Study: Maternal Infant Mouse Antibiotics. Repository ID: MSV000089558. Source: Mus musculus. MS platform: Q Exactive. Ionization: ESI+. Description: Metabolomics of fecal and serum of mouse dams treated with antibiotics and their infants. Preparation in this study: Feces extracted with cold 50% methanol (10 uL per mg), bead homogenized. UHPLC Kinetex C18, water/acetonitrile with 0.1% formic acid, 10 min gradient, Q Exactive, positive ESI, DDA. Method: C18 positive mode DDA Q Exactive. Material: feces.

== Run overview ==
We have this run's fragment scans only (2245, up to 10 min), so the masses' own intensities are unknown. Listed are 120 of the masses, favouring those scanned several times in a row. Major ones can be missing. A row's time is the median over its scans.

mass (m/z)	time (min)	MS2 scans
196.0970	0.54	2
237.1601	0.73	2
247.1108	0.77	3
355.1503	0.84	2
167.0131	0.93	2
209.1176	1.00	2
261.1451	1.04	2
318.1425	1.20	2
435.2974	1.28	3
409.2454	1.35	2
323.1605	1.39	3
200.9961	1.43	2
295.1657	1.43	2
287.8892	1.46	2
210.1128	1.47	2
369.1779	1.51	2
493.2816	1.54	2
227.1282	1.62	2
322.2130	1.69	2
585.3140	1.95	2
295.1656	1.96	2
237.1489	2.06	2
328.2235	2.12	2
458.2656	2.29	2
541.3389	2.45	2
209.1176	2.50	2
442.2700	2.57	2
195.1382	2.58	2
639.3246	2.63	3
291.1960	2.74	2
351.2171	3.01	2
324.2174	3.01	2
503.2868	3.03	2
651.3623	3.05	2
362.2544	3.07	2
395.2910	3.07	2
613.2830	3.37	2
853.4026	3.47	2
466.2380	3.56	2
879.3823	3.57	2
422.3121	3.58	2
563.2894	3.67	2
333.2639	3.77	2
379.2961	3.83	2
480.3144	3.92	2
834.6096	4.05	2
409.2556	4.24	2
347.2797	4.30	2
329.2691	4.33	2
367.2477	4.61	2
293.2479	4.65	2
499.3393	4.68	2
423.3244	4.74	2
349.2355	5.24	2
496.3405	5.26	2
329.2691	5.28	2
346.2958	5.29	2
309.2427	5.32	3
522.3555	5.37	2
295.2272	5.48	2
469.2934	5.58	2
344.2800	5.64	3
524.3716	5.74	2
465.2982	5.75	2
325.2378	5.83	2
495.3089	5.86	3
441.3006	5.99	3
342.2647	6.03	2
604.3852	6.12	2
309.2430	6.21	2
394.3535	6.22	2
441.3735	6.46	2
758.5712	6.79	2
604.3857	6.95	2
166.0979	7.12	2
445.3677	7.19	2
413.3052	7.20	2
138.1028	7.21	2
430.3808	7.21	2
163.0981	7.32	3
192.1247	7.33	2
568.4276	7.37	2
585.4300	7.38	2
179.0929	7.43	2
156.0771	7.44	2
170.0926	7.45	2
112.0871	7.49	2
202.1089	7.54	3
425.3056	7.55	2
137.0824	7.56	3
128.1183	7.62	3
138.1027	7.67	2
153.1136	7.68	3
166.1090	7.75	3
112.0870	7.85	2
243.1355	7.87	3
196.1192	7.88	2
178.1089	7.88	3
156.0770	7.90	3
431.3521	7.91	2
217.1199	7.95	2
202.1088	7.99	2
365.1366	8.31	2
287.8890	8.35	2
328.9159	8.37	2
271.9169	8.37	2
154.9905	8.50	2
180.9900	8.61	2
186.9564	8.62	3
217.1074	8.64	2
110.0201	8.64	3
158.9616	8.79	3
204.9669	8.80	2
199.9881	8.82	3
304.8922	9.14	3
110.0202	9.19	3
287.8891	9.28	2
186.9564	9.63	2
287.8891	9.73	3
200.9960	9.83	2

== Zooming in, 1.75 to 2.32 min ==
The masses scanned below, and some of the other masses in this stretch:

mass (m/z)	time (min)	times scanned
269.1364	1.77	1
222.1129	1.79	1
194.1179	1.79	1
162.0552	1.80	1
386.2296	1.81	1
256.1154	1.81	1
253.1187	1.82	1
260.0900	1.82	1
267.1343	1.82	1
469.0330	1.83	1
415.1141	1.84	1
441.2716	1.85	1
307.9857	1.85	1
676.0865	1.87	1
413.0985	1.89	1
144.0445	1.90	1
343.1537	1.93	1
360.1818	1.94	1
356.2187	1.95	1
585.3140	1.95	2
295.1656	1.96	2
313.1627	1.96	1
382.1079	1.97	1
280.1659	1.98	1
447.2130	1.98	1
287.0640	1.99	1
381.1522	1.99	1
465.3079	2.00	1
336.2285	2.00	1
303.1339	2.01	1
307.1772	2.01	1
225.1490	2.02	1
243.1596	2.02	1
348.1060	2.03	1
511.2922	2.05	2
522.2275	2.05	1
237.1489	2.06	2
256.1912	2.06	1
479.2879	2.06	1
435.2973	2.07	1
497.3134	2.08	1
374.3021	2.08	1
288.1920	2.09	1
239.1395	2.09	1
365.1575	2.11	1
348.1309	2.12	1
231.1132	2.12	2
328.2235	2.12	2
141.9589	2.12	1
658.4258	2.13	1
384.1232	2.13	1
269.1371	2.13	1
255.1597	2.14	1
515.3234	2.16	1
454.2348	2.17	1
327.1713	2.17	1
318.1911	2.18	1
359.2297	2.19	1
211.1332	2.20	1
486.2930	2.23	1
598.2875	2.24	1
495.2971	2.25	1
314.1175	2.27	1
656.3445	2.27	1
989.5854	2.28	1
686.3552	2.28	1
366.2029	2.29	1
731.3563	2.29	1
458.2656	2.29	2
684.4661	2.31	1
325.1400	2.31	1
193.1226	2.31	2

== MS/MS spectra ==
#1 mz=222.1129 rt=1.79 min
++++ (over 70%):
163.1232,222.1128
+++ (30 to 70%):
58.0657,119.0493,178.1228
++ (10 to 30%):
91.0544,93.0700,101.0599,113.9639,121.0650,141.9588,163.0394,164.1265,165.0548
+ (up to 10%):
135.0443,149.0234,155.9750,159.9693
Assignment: Tentative composition C12H16NO3+. Confidence 0.84.
Peak assignments:
m/z 58.0657 C3H8N+
m/z 91.0544 C7H7+
m/z 93.0700 C7H9+
m/z 101.0599 C5H9O2+
m/z 119.0493 C8H7O+
m/z 121.0650 C8H9O+
m/z 135.0443 C8H7O2+ (C4H9NO lost)
m/z 149.0234 C8H5O3+ (C4H11N lost)
m/z 163.0394 C9H7O3+ (C3H9N lost)
m/z 165.0548 C9H9O3+ (C3H7N lost)
m/z 178.1228 C11H16NO+ (CO2 lost)
m/z 222.1128 precursor

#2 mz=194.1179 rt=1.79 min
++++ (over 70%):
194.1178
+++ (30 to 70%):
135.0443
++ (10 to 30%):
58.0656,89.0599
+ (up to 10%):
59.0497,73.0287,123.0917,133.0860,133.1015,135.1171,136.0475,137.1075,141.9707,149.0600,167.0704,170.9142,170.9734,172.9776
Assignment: Tentative composition C11H16NO2+. Confidence 0.66.
Candidates for C11H16NO2 [M]+, with the chance of each:
36% (3-carboxyphenyl)methyl-trimethylazanium, C[N+](C)(C)Cc1cccc(C(=O)O)c1
5% (4-carboxyphenyl)methyl-trimethylazanium, C[N+](C)(C)Cc1ccc(C(=O)O)cc1
59% not listed
Peak assignments:
m/z 58.0656 C3H8N+
m/z 59.0497 C3H7O+
m/z 73.0287 C3H5O2+
m/z 133.1015 C10H13+ (CH3NO2 lost)
m/z 135.0443 C8H7O2+ (C3H9N lost)
m/z 135.1171 C10H15+ (CHNO2 lost)
m/z 149.0600 C9H9O2+ (C2H7N lost)
m/z 194.1178 precursor

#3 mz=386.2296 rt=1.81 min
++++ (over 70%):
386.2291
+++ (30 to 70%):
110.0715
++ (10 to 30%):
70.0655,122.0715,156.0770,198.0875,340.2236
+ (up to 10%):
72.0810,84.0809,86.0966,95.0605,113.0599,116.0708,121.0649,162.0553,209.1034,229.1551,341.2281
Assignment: Tentative composition C18H32N3O6+. Confidence 0.74.
Peak assignments:
m/z 70.0655 C4H8N+
m/z 72.0810 C4H10N+
m/z 84.0809 C5H10N+
m/z 86.0966 C5H12N+
m/z 95.0605 C5H7N2+
m/z 110.0715 C5H8N3+
m/z 113.0599 C6H9O2+
m/z 116.0708 C5H10NO2+
m/z 121.0649 C8H9O+
m/z 122.0715 C6H8N3+
m/z 156.0770 C6H10N3O2+
m/z 162.0553 C9H8NO2+
m/z 198.0875 C8H12N3O3+
m/z 229.1551 C11H21N2O3+
m/z 340.2236 C17H30N3O4+ (CH2O2 lost)
m/z 386.2291 precursor

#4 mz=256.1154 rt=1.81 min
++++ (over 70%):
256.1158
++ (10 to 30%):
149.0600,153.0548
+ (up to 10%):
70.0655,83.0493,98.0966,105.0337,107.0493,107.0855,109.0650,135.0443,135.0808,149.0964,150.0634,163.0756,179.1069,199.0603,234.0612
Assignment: Tentative composition C10H19NNaO5+. This ion alone may not settle the call. Confidence 0.67.
Peak assignments:
m/z 70.0655 C4H8N+
m/z 83.0493 C5H7O+
m/z 98.0966 C6H12N+
m/z 105.0337 C7H5O+
m/z 107.0493 C7H7O+
m/z 107.0855 C8H11+
m/z 109.0650 C7H9O+
m/z 135.0443 C8H7O2+
m/z 135.0808 C9H11O+
m/z 149.0600 C9H9O2+
m/z 153.0548 C8H9O3+
m/z 163.0756 C10H11O2+
m/z 256.1158 precursor

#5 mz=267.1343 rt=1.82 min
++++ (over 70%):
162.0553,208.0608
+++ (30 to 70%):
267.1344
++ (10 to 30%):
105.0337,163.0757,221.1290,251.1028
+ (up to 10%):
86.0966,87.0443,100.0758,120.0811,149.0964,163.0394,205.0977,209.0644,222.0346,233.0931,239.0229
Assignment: Tentative composition C13H19N2O4+. This spectrum alone may not be enough to confirm it. Confidence 0.57.
Peak assignments:
m/z 86.0966 C5H12N+
m/z 87.0443 C4H7O2+
m/z 100.0758 C5H10NO+
m/z 105.0337 C7H5O+
m/z 120.0811 C8H10N+
m/z 149.0964 C10H13O+
m/z 162.0553 C9H8NO2+
m/z 163.0394 C9H7O3+
m/z 163.0757 C10H11O2+
m/z 205.0977 C11H13N2O2+ (C2H6O2 lost)
m/z 208.0608 C10H10NO4+ (C3H9N lost)
m/z 221.1290 C12H17N2O2+ (CH2O2 lost)
m/z 233.0931 C12H13N2O3+
m/z 251.1028 C12H15N2O4+ (CH4 lost)
m/z 267.1344 precursor

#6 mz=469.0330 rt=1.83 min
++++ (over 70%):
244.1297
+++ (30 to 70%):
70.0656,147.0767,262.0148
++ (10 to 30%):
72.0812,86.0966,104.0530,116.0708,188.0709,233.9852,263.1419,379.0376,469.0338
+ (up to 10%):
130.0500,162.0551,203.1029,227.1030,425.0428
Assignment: Low-mass fragments fit 147.0767 C5H11N2O3+, 130.0500 C5H8NO3+, 116.0708 C5H10NO2+, 86.0966 C5H12N+, 72.0812 C4H10N+, 70.0656 C4H8N+. Possible markers: 86.0966 (leucine or isoleucine immonium), 70.0656 (proline immonium). No formula scored well. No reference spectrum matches.

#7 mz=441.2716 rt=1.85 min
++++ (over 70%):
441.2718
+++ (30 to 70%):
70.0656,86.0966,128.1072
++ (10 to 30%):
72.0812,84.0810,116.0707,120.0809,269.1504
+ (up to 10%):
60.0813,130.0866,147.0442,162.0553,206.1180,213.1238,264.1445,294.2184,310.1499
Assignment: Tentative composition C21H37N4O6+. This ion alone may not settle the call. Confidence 0.87.
Peak assignments:
m/z 60.0813 C3H10N+
m/z 70.0656 C4H8N+
m/z 72.0812 C4H10N+
m/z 84.0810 C5H10N+
m/z 86.0966 C5H12N+
m/z 116.0707 C5H10NO2+
m/z 120.0809 C8H10N+
m/z 128.1072 C7H14NO+
m/z 130.0866 C6H12NO2+
m/z 147.0442 C9H7O2+
m/z 162.0553 C9H8NO2+
m/z 206.1180 C12H16NO2+
m/z 213.1238 C10H17N2O3+
m/z 264.1445 C11H22NO6+
m/z 269.1504 C13H21N2O4+
m/z 294.2184 C16H28N3O2+
m/z 441.2718 precursor

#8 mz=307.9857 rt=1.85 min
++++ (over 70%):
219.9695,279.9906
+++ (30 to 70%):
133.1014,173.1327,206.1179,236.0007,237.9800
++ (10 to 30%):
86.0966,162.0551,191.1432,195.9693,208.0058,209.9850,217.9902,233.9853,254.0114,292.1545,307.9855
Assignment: Reads as metal adduct ion. Confidence 0.52.

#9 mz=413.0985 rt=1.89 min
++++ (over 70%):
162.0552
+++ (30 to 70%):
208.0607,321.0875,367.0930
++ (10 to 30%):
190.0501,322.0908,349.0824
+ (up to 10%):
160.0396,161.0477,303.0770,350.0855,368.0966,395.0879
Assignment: Tentative composition C20H17N2O8+. Confidence 0.65.
Peak assignments:
m/z 160.0396 C9H6NO2+
m/z 162.0552 C9H8NO2+
m/z 190.0501 C10H8NO3+
m/z 208.0607 C10H10NO4+
m/z 321.0875 C18H13N2O4+ (C2H4O4 lost)
m/z 349.0824 C19H13N2O5+ (CH2O2 + H2O lost)
m/z 367.0930 C19H15N2O6+ (CH2O2 lost)

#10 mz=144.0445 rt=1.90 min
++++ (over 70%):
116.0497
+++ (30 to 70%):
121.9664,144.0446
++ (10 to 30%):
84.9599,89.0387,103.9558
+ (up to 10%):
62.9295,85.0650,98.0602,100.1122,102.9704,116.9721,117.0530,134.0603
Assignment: Ion formula C9H6NO+; adduct and structure open.

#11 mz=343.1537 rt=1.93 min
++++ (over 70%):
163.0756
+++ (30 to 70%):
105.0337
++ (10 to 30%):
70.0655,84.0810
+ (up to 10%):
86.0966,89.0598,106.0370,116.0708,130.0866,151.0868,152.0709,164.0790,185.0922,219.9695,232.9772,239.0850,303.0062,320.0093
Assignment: Low-mass fragments fit 152.0709 C8H10NO2+, 116.0708 C5H10NO2+, 86.0966 C5H12N+, 84.0810 C5H10N+, 70.0655 C4H8N+. Possible markers: 70.0655 (proline immonium). No formula scored well. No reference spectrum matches.

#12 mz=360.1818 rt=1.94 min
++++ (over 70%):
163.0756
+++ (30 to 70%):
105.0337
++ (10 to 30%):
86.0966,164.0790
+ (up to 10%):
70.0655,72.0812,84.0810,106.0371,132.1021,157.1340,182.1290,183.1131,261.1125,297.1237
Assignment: Tentatively Di(propylene glycol) dibenzoate, CC(COCC(C)OC(=O)c1ccccc1)OC(=O)c1ccccc1 (C20H22O5, [M+NH4]+). Confidence 0.61. Likely class: Benzene and substituted derivatives.
Candidates for C20H22O5 [M+NH4]+, with the chance of each:
61% Di(propylene glycol) dibenzoate, CC(COCC(C)OC(=O)c1ccccc1)OC(=O)c1ccccc1
14% 2-(2-benzoyloxypropoxy)propyl benzoate, CC(COC(=O)c1ccccc1)OCC(C)OC(=O)c1ccccc1
6% 2-(1-benzoyloxypropan-2-yloxy)propyl benzoate, CC(COC(=O)c1ccccc1)OC(C)COC(=O)c1ccccc1
4% 3-(3-benzoyloxypropoxy)propyl benzoate, O=C(OCCCOCCCOC(=O)c1ccccc1)c1ccccc1
15% not listed
Peak assignments:
m/z 105.0337 C7H5O+
m/z 163.0756 C10H11O2+

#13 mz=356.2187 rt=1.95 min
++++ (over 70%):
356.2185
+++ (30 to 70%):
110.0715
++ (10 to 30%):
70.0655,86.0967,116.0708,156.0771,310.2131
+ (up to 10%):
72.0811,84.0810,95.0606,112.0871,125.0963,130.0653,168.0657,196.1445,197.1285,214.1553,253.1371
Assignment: Ion formula C17H30N3O5+; adduct and structure open. A better scan would help confirm this. Confidence 0.96.
Peak assignments:
m/z 70.0655 C4H8N+
m/z 72.0811 C4H10N+
m/z 84.0810 C5H10N+
m/z 86.0967 C5H12N+
m/z 95.0606 C5H7N2+
m/z 110.0715 C5H8N3+
m/z 112.0871 C5H10N3+
m/z 116.0708 C5H10NO2+
m/z 125.0963 C8H13O+
m/z 130.0653 C9H8N+
m/z 156.0771 C6H10N3O2+
m/z 168.0657 C8H10NO3+
m/z 196.1445 C10H18N3O+
m/z 197.1285 C10H17N2O2+
m/z 214.1553 C10H20N3O2+
m/z 310.2131 C16H28N3O3+ (CH2O2 lost)
m/z 356.2185 precursor

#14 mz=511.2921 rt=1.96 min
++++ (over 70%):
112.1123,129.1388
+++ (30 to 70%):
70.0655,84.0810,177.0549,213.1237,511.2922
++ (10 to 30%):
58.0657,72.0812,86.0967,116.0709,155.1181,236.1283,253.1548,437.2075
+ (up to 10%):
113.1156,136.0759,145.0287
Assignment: Tentative composition C28H39N4O5+. This ion alone may not settle the call. Confidence 0.77.
Peak assignments:
m/z 58.0657 C3H8N+
m/z 70.0655 C4H8N+
m/z 72.0812 C4H10N+
m/z 84.0810 C5H10N+
m/z 86.0967 C5H12N+
m/z 112.1123 C7H14N+
m/z 116.0709 C5H10NO2+
m/z 129.1388 C7H17N2+
m/z 136.0759 C8H10NO+
m/z 145.0287 C9H5O2+
m/z 155.1181 C8H15N2O+
m/z 177.0549 C10H9O3+
m/z 213.1237 C10H17N2O3+
m/z 236.1283 C13H18NO3+
m/z 253.1548 C13H21N2O3+
m/z 437.2075 C25H29N2O5+ (C3H10N2 lost)
m/z 511.2922 precursor

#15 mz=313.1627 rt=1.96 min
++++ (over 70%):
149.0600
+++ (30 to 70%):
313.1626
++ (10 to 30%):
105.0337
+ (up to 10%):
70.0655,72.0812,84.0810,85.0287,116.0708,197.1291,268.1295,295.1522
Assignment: Low-mass fragments fit 85.0287 C4H5O2+. No formula scored well. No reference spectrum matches.

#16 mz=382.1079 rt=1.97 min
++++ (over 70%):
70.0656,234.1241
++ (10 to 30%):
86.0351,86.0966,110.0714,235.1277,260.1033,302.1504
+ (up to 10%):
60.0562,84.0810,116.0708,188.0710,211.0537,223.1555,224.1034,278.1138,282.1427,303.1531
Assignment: Likely formula C16H19N3O6S ([M+H]+, ion C16H20N3O6S+). Confidence 0.70. Likely class: Carboxylic acids and derivatives.
Candidates for C16H19N3O6S [M+H]+, with the chance of each:
13% O=C(O)C(Cc1cn(S(=O)(=O)O)c2ccccc12)NC(=O)C1CCCN1 (in silico)
87% not listed
Peak assignments:
m/z 70.0656 C4H8N+
m/z 84.0810 C5H10N+
m/z 86.0966 C5H12N+
m/z 110.0714 C5H8N3+
m/z 116.0708 C5H10NO2+
m/z 188.0710 C11H10NO2+
m/z 211.0537 C9H11N2O2S+
m/z 224.1034 C10H14N3O3+
m/z 234.1241 C12H16N3O2+
m/z 260.1033 C13H14N3O3+
m/z 278.1138 C13H16N3O4+
m/z 302.1504 C16H20N3O3+ (SO3 lost)

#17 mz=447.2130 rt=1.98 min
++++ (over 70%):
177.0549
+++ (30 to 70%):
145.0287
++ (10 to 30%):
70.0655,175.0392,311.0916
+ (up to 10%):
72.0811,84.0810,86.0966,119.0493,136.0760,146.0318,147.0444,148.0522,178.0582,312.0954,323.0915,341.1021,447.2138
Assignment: Candidate ion formulas, none certain: C23H31N2O7+, score 0.85. Under C23H31N2O7+: assigned ions: 177.0549 C10H9O3+, 175.0392 C10H7O3+, 147.0444 C9H7O2+, 145.0287 C9H5O2+, 119.0493 C8H7O+, 86.0966 C5H12N+, 84.0810 C5H10N+, 72.0811 C4H10N+, 70.0655 C4H8N+. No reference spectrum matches.

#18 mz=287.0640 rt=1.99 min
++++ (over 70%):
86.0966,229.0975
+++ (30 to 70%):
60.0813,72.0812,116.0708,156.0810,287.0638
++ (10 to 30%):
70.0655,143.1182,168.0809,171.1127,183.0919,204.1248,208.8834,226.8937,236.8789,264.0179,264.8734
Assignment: Tentative composition C12H12N2NaO5+. This ion alone may not settle the call.

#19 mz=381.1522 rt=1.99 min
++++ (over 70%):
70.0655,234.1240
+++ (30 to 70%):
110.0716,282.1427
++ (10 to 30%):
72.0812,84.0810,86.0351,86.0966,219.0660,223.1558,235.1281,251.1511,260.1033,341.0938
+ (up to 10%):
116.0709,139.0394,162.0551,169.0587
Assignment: Low-mass fragments fit 139.0394 C7H7O3+, 116.0709 C5H10NO2+, 110.0716 C5H8N3+, 86.0966 C5H12N+, 84.0810 C5H10N+, 72.0812 C4H10N+, 70.0655 C4H8N+. Possible markers: 110.0716 (histidine immonium), 86.0966 (leucine or isoleucine immonium), 70.0655 (proline immonium). Candidate ion formulas, none certain: C15H21N6O6+, score 0.37. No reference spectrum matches.

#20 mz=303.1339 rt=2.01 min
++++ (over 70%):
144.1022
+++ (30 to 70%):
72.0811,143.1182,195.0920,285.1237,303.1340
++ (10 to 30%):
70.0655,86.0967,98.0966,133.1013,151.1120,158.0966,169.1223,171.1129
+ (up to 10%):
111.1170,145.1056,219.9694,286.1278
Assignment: Likely formula C16H18N2O4 ([M+H]+, ion C16H19N2O4+). A better scan would help confirm this. Confidence 0.80.
Candidates for C16H18N2O4 [M+H]+, with the chance of each:
42% Aspergillspin B, OCC(O)C(O)CC(O)c1nccc2c1[nH]c1ccccc12
58% not listed
Peak assignments:
m/z 70.0655 C4H8N+
m/z 72.0811 C4H10N+
m/z 86.0967 C5H12N+
m/z 98.0966 C6H12N+
m/z 111.1170 C8H15+
m/z 133.1013 C10H13+
m/z 144.1022 C7H14NO2+
m/z 151.1120 C10H15O+
m/z 158.0966 C11H12N+
m/z 171.1129 C8H15N2O2+
m/z 195.0920 C13H11N2+
m/z 285.1237 C16H17N2O3+ (H2O lost)
m/z 303.1340 precursor

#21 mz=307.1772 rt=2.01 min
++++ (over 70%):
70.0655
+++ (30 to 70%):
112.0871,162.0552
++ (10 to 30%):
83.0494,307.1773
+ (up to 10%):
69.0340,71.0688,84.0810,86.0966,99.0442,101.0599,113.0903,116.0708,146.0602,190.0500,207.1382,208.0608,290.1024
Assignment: Tentative composition C15H23N4O3+. A better scan would help confirm this. Confidence 0.73.
Peak assignments:
m/z 70.0655 C4H8N+
m/z 83.0494 C5H7O+
m/z 86.0966 C5H12N+
m/z 112.0871 C5H10N3+
m/z 146.0602 C9H8NO+
m/z 162.0552 C9H8NO2+
m/z 190.0500 C10H8NO3+
m/z 307.1773 precursor

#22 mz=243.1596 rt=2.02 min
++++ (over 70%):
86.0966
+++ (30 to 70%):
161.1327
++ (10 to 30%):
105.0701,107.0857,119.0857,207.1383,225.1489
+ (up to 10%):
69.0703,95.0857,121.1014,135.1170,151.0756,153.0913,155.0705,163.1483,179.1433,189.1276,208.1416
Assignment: Neutral losses: H2O to 225.1489, 2 H2O to 207.1383. Low-mass fragments fit 163.1483 C12H19+, 155.0705 C8H11O3+, 135.1170 C10H15+, 107.0857 C8H11+, 86.0966 C5H12N+, 69.0703 C5H9+. Possible markers: 86.0966 (leucine or isoleucine immonium). No formula scored well. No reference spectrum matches.

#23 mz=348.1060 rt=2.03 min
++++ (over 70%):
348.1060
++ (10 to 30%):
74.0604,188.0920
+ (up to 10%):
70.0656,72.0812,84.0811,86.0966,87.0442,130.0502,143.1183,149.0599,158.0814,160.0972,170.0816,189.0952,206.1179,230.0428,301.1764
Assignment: Low-mass fragments fit 170.0816 C8H12NO3+, 160.0972 C7H14NO3+, 158.0814 C7H12NO3+, 143.1183 C7H15N2O+, 130.0502 C5H8NO3+, 87.0442 C4H7O2+, 86.0966 C5H12N+, 84.0811 C5H10N+, 74.0604 C3H8NO+, 72.0812 C4H10N+, 70.0656 C4H8N+. Possible markers: 86.0966 (leucine or isoleucine immonium), 84.0811 (lysine or pipecolate immonium), 70.0656 (proline immonium). Candidate ion formulas, none certain: C10H23NO10P+, score 0.42; C15H19NNaO7+, score 0.18. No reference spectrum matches.

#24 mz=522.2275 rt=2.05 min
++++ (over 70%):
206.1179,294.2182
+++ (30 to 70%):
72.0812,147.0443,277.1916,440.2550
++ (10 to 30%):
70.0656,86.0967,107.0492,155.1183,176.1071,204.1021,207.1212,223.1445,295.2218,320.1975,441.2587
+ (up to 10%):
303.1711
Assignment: Low-mass fragments fit 155.1183 C8H15N2O+, 107.0492 C7H7O+, 86.0967 C5H12N+, 72.0812 C4H10N+, 70.0656 C4H8N+. Candidate ion formulas, none certain: C25H36N3O7S+, score 0.44. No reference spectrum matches.

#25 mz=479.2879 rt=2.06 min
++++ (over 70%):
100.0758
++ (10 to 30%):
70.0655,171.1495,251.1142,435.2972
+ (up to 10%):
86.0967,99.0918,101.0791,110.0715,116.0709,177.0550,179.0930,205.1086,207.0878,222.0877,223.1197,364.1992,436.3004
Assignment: Neutral losses: CO2 to 435.2972. Low-mass fragments fit 171.1495 C9H19N2O+, 116.0709 C5H10NO2+, 110.0715 C5H8N3+, 100.0758 C5H10NO+, 99.0918 C5H11N2+, 86.0967 C5H12N+, 70.0655 C4H8N+. No formula scored well. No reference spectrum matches.

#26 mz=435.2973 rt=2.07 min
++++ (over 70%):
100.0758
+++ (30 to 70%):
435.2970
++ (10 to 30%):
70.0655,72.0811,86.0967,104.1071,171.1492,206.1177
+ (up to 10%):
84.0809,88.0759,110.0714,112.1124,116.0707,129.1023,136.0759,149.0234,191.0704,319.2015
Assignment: Tentative composition C23H39N4O4+. Confidence 0.59.
Peak assignments:
m/z 70.0655 C4H8N+
m/z 72.0811 C4H10N+
m/z 84.0809 C5H10N+
m/z 86.0967 C5H12N+
m/z 100.0758 C5H10NO+
m/z 104.1071 C5H14NO+
m/z 110.0714 C5H8N3+
m/z 112.1124 C7H14N+
m/z 116.0707 C5H10NO2+
m/z 136.0759 C8H10NO+
m/z 171.1492 C9H19N2O+
m/z 191.0704 C11H11O3+
m/z 206.1177 C12H16NO2+
m/z 319.2015 C18H27N2O3+
m/z 435.2970 precursor

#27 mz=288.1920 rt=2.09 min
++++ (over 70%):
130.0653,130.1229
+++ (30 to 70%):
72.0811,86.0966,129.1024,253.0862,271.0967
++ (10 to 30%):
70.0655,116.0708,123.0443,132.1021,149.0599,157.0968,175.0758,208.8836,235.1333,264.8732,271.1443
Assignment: Likely formula C13H25N3O4 ([M+H]+, ion C13H26N3O4+). A better scan would help confirm this. Confidence 0.93.
Peak assignments:
m/z 70.0655 C4H8N+
m/z 72.0811 C4H10N+
m/z 86.0966 C5H12N+
m/z 116.0708 C5H10NO2+
m/z 123.0443 C7H7O2+
m/z 129.1024 C6H13N2O+
m/z 130.0653 C9H8N+
m/z 130.1229 C7H16NO+
m/z 132.1021 C6H14NO2+
m/z 149.0599 C9H9O2+
m/z 157.0968 C7H13N2O2+

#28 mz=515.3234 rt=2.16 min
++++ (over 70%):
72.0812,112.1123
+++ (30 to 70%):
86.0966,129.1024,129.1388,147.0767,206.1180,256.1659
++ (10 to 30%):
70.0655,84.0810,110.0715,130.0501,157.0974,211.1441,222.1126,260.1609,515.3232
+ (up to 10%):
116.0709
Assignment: Likely formula C28H42N4O5 ([M+H]+, ion C28H43N4O5+). Confidence 0.71. Likely class: Phenols. A better scan would help confirm this.
Peak assignments:
m/z 70.0655 C4H8N+
m/z 72.0812 C4H10N+
m/z 84.0810 C5H10N+
m/z 86.0966 C5H12N+
m/z 110.0715 C5H8N3+
m/z 112.1123 C7H14N+
m/z 116.0709 C5H10NO2+
m/z 129.1024 C6H13N2O+
m/z 129.1388 C7H17N2+
m/z 130.0501 C5H8NO3+
m/z 147.0767 C5H11N2O3+
m/z 157.0974 C7H13N2O2+
m/z 206.1180 C12H16NO2+
m/z 211.1441 C11H19N2O2+
m/z 222.1126 C12H16NO3+
m/z 256.1659 C12H22N3O3+
m/z 260.1609 C11H22N3O4+
m/z 515.3232 precursor

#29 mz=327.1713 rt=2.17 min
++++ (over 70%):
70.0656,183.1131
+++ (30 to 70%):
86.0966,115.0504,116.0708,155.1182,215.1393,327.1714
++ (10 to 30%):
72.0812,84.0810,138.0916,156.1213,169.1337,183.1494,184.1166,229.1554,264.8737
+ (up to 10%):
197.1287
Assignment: Low-mass fragments fit 169.1337 C9H17N2O+, 155.1182 C8H15N2O+, 138.0916 C8H12NO+, 116.0708 C5H10NO2+, 115.0504 C4H7N2O2+, 86.0966 C5H12N+, 84.0810 C5H10N+, 72.0812 C4H10N+, 70.0656 C4H8N+. Possible markers: 86.0966 (leucine or isoleucine immonium), 84.0810 (lysine or pipecolate immonium), 70.0656 (proline immonium). Candidate ion formulas, none certain: C19H23N2O3+, score 0.41. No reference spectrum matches.

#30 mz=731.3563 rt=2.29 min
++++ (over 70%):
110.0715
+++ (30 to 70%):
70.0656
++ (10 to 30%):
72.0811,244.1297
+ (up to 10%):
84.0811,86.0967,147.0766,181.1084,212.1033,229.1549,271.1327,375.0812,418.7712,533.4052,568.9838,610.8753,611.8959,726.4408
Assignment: Likely formula C34H50N8O8S ([M+H]+, ion C34H51N8O8S+). Confidence 0.91. Likely class: Carboxylic acids and derivatives. A better scan would help confirm this.
Peak assignments:
m/z 70.0656 C4H8N+
m/z 72.0811 C4H10N+
m/z 84.0811 C5H10N+
m/z 86.0967 C5H12N+
m/z 110.0715 C5H8N3+
m/z 147.0766 C5H11N2O3+
m/z 181.1084 C8H13N4O+
m/z 212.1033 C9H14N3O3+
m/z 229.1549 C11H21N2O3+
m/z 244.1297 C10H18N3O4+

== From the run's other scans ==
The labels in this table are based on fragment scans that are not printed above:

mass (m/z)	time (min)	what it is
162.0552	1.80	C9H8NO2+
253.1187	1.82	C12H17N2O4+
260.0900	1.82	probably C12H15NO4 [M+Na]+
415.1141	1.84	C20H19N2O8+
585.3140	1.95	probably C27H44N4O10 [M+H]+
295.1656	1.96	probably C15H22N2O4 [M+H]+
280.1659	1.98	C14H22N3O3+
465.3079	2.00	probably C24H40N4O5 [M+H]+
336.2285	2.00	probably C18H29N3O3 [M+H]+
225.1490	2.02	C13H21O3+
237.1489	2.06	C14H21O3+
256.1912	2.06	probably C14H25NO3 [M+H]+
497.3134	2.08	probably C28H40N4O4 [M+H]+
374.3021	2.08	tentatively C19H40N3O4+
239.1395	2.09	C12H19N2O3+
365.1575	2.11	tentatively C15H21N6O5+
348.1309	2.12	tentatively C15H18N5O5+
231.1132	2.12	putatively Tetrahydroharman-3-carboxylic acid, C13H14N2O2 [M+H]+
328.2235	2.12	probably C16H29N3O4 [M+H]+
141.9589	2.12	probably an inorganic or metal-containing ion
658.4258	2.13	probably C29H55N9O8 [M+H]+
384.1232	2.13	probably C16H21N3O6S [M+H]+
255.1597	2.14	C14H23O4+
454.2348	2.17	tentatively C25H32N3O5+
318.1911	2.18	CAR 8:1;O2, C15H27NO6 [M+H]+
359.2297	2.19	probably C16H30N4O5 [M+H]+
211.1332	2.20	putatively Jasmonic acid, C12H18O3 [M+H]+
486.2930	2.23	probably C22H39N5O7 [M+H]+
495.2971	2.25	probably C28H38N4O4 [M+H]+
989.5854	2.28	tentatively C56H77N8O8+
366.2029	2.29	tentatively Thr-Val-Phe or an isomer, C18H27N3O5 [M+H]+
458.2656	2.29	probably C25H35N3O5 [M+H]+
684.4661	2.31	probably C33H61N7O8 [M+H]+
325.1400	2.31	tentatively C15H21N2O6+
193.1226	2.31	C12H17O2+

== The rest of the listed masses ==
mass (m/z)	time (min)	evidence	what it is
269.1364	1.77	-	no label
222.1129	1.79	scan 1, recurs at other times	tentatively C12H16NO3+ (perhaps background, or a peak's tail)
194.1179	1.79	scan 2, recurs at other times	tentatively C11H16NO2+ (perhaps background, or a peak's tail)
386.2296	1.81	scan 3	tentatively C18H32N3O6+
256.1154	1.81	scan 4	tentatively C10H19NNaO5+
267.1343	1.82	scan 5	tentatively C13H19N2O4+
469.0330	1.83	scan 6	no label
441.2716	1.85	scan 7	tentatively C21H37N4O6+
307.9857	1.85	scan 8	probably a metal adduct ion
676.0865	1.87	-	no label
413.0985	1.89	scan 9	tentatively C20H17N2O8+
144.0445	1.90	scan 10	probably C9H6NO+
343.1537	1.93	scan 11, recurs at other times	no label (perhaps background, or a peak's tail)
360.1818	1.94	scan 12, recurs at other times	tentatively Di(propylene glycol) dibenzoate, C20H22O5 [M+NH4]+, usually a lab contaminant (perhaps background, or a peak's tail)
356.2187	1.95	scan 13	probably C17H30N3O5+
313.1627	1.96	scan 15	no label
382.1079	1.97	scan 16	probably C16H19N3O6S [M+H]+
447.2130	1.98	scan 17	no label
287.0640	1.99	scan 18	tentatively C12H12N2NaO5+
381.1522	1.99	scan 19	no label
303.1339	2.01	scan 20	probably C16H18N2O4 [M+H]+
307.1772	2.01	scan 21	tentatively C15H23N4O3+
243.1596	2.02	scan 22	no label
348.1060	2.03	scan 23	no label
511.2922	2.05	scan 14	tentatively C28H39N4O5+
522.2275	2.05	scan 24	no label
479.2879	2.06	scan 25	no label
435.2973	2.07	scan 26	tentatively C23H39N4O4+
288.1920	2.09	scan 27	probably C13H25N3O4 [M+H]+
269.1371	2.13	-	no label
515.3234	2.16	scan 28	probably C28H42N4O5 [M+H]+
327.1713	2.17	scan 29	no label
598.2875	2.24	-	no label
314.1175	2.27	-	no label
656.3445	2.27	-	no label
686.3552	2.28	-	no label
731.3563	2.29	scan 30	probably C34H50N8O8S [M+H]+